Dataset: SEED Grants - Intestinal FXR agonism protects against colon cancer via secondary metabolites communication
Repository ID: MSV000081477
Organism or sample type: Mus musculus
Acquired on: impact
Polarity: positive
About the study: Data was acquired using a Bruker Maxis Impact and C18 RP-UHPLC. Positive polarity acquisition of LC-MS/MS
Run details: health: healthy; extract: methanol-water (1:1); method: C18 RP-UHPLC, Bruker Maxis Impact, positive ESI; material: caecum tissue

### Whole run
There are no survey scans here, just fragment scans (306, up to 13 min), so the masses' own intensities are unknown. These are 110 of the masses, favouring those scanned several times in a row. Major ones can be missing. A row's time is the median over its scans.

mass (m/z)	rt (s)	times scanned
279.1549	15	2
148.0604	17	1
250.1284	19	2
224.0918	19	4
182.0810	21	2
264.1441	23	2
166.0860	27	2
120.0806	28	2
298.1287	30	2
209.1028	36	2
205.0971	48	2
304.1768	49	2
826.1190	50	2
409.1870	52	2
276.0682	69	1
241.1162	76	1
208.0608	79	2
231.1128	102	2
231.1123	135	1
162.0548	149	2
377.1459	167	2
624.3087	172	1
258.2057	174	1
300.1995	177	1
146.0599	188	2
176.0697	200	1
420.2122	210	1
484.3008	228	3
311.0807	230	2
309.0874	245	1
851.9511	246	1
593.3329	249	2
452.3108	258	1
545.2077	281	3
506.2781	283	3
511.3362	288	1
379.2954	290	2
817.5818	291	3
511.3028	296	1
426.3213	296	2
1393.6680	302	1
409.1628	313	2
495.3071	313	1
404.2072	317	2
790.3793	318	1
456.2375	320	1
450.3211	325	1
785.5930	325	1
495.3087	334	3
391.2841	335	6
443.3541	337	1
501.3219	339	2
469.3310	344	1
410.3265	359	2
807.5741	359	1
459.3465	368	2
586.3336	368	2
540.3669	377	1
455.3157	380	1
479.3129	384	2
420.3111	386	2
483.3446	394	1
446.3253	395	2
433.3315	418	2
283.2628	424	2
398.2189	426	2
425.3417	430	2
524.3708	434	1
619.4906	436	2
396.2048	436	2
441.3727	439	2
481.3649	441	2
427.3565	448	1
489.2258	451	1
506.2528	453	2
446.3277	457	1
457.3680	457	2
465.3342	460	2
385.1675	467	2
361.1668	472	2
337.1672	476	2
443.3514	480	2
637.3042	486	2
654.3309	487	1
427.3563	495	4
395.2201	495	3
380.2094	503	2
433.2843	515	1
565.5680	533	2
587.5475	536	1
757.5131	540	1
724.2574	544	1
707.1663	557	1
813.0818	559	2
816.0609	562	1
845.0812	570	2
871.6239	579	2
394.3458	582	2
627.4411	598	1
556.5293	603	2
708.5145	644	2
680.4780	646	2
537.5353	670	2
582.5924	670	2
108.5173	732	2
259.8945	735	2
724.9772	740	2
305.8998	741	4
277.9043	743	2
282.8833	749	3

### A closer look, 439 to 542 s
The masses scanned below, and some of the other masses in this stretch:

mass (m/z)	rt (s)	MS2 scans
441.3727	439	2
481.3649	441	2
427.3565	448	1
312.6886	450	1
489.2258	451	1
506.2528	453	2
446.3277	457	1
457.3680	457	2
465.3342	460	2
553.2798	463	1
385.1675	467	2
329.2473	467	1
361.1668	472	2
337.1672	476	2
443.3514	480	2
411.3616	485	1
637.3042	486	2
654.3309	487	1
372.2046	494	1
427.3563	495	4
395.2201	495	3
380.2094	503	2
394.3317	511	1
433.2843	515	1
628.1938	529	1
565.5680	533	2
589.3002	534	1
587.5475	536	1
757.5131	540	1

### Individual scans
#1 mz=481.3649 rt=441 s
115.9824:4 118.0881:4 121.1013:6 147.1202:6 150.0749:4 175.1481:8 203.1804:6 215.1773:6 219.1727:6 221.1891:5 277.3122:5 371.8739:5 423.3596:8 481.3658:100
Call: Ion formula C30H50NaO3+; adduct and structure open. This scan alone may not settle the call.

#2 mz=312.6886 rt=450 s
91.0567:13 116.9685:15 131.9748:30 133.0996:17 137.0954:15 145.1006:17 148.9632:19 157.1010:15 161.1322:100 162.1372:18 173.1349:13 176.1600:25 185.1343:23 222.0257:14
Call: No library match. No formula scored well.

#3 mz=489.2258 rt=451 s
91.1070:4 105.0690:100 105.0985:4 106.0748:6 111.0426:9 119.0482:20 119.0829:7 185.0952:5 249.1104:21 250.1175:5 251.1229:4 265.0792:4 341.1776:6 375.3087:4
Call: Tentative composition C30H33O6+. This ion alone may not settle the call.
Assigned peaks:
  105.0690 = C8H9+
  119.0482 = C8H7O+
  185.0952 = C13H13O+

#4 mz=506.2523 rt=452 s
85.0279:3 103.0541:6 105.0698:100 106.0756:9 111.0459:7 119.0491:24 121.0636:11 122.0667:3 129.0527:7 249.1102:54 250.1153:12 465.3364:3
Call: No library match. No formula scored well. Small ions: 105.0698 C8H9+, 103.0541 C8H7+.

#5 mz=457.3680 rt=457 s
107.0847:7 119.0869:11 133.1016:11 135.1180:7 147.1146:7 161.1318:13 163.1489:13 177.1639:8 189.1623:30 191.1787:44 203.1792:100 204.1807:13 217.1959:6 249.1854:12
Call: [M+H]+ of C30H48O3; a weak lead is Oleanolic acid, CC1(C)CCC2(C(=O)O)CCC3(C)C(=CCC4C5(C)CCC(O)C(C)(C)C5CCC43C)C2C1 or something close to it. Class: Prenol lipids.
Assigned peaks:
  107.0847 = C8H11+
  133.1016 = C10H13+
  161.1318 = C12H17+
  163.1489 = C12H19+
  177.1639 = C13H21+
  191.1787 = C14H23+
  203.1792 = C15H23+
  249.1854 = C16H25O2+
Chance of each structure for C30H48O3 [M+H]+:
  Oleanolic acid, CC1(C)CCC2(C(=O)O)CCC3(C)C(=CCC4C5(C)CCC(O)C(C)(C)C5CCC43C)C2C1, p=21%
  Ursolic acid, CC1CCC2(C(=O)O)CCC3(C)C(=CCC4C5(C)CCC(O)C(C)(C)C5CCC43C)C2C1C, p=12%
  Katonic acid, CC1(C(=O)O)CCC2(C)CCC3(C)C(=CCC4C5(C)CCC(O)C(C)(C)C5CCC43C)C2C1, p=7%
  Ursolic acid (Malol), CC1CC(C(=O)O)C2CCC3(C)C(=CCC4C5(C)CCC(O)C(C)(C)C5CCC43C)C2C1C, p=5%
  Oleanolic Acid (Caryophyllin), CC1(C)CC(C(=O)O)C2CCC3(C)C(=CCC4C5(C)CCC(O)C(C)(C)C5CCC43C)C2C1, p=5%
  other, p=50%

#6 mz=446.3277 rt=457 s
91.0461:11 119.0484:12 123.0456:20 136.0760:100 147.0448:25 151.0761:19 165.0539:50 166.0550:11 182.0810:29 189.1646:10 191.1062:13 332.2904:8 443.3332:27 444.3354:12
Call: Ion formula C27H44NO4+; adduct and structure open. This scan alone may not settle the call.
Assigned peaks:
  119.0484 = C8H7O+
  136.0760 = C8H10NO+
  147.0448 = C9H7O2+
  151.0761 = C9H11O2+
  165.0539 = C9H9O3+
  182.0810 = C9H12NO3+
  191.1062 = C12H15O2+

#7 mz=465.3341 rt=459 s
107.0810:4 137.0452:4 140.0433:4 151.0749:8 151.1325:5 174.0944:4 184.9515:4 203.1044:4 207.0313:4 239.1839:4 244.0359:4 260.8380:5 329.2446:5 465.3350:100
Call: Tentative composition C29H46NaO3+. This scan alone may not settle the call.

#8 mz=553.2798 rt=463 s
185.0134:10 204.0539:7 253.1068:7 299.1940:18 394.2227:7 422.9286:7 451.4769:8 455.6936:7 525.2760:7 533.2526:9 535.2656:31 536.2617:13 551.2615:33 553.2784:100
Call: Tentative composition C32H41O8+.

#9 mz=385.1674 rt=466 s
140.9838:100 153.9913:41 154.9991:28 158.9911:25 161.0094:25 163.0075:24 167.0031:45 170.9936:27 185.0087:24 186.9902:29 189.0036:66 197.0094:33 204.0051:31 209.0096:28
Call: Likely metal adduct ion.

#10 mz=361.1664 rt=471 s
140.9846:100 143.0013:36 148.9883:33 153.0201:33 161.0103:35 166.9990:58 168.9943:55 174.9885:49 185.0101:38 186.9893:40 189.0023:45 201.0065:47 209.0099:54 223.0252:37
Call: Likely metal adduct ion. This scan alone may not settle the call.

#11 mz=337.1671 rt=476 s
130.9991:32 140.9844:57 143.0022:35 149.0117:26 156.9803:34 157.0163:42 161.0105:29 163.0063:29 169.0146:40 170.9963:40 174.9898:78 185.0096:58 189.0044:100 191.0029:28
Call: Likely metal adduct ion.

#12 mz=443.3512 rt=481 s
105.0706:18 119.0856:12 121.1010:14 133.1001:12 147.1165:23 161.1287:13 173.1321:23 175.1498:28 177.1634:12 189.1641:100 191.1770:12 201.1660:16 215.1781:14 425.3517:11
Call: Ion formula C29H47O3+; adduct and structure open. This scan alone may not settle the call.
Assigned peaks:
  105.0706 = C8H9+
  119.0856 = C9H11+
  121.1010 = C9H13+
  133.1001 = C10H13+
  147.1165 = C11H15+
  173.1321 = C13H17+
  177.1634 = C13H21+
  189.1641 = C14H21+
Chance of each structure for C29H46O3 [M+H]+:
  CC(=O)C1CCC2(C=O)CCC3(C)C(CCC4C5(C)CCC(O)C(C)(C)C5CCC43C)C12, p=17%
  C=C(C)C1CCC2(C(=O)O)CCC3C(CCC4C3(C)CCC3C(C)(C)C(O)CCC34C)C12, p=7%
  other, p=76%

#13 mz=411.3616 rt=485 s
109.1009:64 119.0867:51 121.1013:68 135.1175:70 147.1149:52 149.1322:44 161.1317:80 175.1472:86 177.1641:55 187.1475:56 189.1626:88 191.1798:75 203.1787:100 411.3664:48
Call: C29H47O+; most likely C29H46O as [M+H]+. No structure assigned.
Assigned peaks:
  109.1009 = C8H13+
  121.1013 = C9H13+
  135.1175 = C10H15+
  149.1322 = C11H17+
  161.1317 = C12H17+
  175.1472 = C13H19+
  177.1641 = C13H21+
  187.1475 = C14H19+
  189.1626 = C14H21+
  191.1798 = C14H23+
  203.1787 = C15H23+
  411.3664 = precursor
Chance of each structure for C29H46O [M+H]+:
  CC1(C)CCC2CCC3(C)C(=CCC4C5(C)CCC(=O)C(C)(C)C5CCC43C)C2C1, p=29%
  CC1CCC2(C)CCC3(C)C(=CCC4C5(C)CCC(=O)C(C)C5CCC43C)C2C1C, p=3%
  other, p=68%

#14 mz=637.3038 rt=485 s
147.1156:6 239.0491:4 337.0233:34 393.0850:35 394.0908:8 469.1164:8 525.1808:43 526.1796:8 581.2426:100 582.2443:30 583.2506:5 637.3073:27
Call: Tentative composition C33H51O8P2+.
Assigned peaks:
  337.0233 = C11H15O8P2+
  393.0850 = C15H23O8P2+
  469.1164 = C21H27O8P2+ (loss of C12H24)
  525.1808 = C25H35O8P2+ (loss of C8H16)
  581.2426 = C29H43O8P2+ (loss of C4H8)
  637.3073 = precursor
Chance of each structure for C33H50O8P2 [M+H]+:
  CC(C)(C)c1ccc(OP2(=O)OCC3(CO2)COP(=O)(Oc2ccc(C(C)(C)C)cc2C(C)(C)C)OC3)c(C(C)(C)C)c1, p=47%
  other, p=53%

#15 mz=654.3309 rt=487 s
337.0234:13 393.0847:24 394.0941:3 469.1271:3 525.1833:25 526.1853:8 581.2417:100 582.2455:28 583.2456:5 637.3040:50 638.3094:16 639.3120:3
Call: Tentative composition C33H54NO8P2+. This spectrum alone may not be enough to confirm it.
Assigned peaks:
  337.0234 = C11H15O8P2+
  393.0847 = C15H23O8P2+
  581.2417 = C29H43O8P2+ (loss of C4H11N)
  637.3040 = C33H51O8P2+ (loss of NH3)
Chance of each structure for C33H50O8P2 [M+NH4]+:
  CC(C)(C)c1ccc(OP2(=O)OCC3(CO2)COP(=O)(Oc2ccc(C(C)(C)C)cc2C(C)(C)C)OC3)c(C(C)(C)C)c1, p=34%
  other, p=66%

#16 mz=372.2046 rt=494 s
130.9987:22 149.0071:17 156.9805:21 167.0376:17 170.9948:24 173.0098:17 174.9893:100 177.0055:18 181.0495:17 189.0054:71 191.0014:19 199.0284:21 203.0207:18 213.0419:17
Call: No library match. No formula scored well.

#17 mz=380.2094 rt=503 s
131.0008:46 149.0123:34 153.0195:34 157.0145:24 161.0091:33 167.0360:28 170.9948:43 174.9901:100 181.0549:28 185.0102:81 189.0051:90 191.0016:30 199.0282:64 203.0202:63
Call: Likely metal adduct ion.

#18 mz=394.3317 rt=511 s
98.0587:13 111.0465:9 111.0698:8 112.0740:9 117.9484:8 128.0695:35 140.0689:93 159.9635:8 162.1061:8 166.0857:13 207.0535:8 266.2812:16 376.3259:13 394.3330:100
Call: Tentative composition C24H44NO3+.

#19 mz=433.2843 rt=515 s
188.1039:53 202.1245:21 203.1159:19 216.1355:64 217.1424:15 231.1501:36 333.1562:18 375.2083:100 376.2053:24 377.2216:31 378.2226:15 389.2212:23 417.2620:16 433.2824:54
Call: Tentative composition C28H37N2O2+. This scan alone may not settle the call.

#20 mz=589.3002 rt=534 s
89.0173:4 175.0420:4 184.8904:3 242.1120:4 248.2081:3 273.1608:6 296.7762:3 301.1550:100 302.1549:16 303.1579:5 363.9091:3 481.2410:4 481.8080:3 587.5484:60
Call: C33H41N4O6+; most likely C33H40N4O6 as [M+H]+. No structure assigned. This scan alone may not settle the call.
Assigned peaks:
  301.1550 = C17H21N2O3+
Chance of each structure for C33H40N4O6 [M+H]+:
  CCC1=C(C)C(=Cc2[nH]c(Cc3[nH]c(C=C4NC(=O)C(CC)=C4C)c(C)c3CCC(=O)O)c(CCC(=O)O)c2C)NC1=O, p=18%
  CCC1=C(C)C(=Cc2[nH]c(Cc3[nH]c(C=C4NC(=O)C(C)=C4CC)c(C)c3CCC(=O)O)c(CCC(=O)O)c2C)NC1=O, p=14%
  CCC1=C(C)C(=O)N=C1Cc1[nH]c(Cc2[nH]c(CC3=NC(=O)C(C)=C3CC)c(C)c2CCC(=O)O)c(CCC(=O)O)c1C, p=5%
  CCC1=C(C)C(=O)NC1=Cc1[nH]c(Cc2[nH]c(CC3=NC(=O)C(C)=C3CC)c(CCC(=O)O)c2C)c(C)c1CCC(=O)O, p=3%
  other, p=60%

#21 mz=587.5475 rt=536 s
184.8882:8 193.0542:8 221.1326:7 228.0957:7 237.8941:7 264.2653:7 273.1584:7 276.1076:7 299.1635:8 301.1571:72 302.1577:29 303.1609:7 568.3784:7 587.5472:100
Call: Tentative composition C36H72N2NaO2+. This ion alone may not settle the call.

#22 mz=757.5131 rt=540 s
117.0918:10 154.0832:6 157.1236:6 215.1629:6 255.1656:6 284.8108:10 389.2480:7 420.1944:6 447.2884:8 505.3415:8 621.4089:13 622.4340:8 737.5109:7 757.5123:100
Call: Tentative composition C43H75NaO7P+. This ion alone may not settle the call.

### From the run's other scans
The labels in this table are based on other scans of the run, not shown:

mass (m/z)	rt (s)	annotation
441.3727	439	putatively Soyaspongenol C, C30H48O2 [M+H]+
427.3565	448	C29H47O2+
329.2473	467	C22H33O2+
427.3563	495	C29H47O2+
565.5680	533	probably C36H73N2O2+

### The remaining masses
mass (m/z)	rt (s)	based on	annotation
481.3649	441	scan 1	probably C30H50NaO3+
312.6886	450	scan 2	unassigned
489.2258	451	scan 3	tentatively C30H33O6+
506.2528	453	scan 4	unassigned
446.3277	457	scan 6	probably C27H44NO4+
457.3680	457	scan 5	tentatively Oleanolic acid or an isomer, C30H48O3 [M+H]+
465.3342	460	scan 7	tentatively C29H46NaO3+
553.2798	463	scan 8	tentatively C32H41O8+
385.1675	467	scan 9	probably a metal adduct ion
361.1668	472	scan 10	probably a metal adduct ion
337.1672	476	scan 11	probably a metal adduct ion
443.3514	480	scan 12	probably C29H47O3+
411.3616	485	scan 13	probably C29H46O [M+H]+
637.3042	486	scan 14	tentatively C33H51O8P2+
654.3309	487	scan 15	tentatively C33H54NO8P2+
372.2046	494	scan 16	unassigned
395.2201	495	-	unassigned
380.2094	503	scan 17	probably a metal adduct ion
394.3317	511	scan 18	tentatively C24H44NO3+
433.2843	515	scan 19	tentatively C28H37N2O2+
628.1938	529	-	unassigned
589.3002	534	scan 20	probably C33H40N4O6 [M+H]+
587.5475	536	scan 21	tentatively C36H72N2NaO2+
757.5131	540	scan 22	tentatively C43H75NaO7P+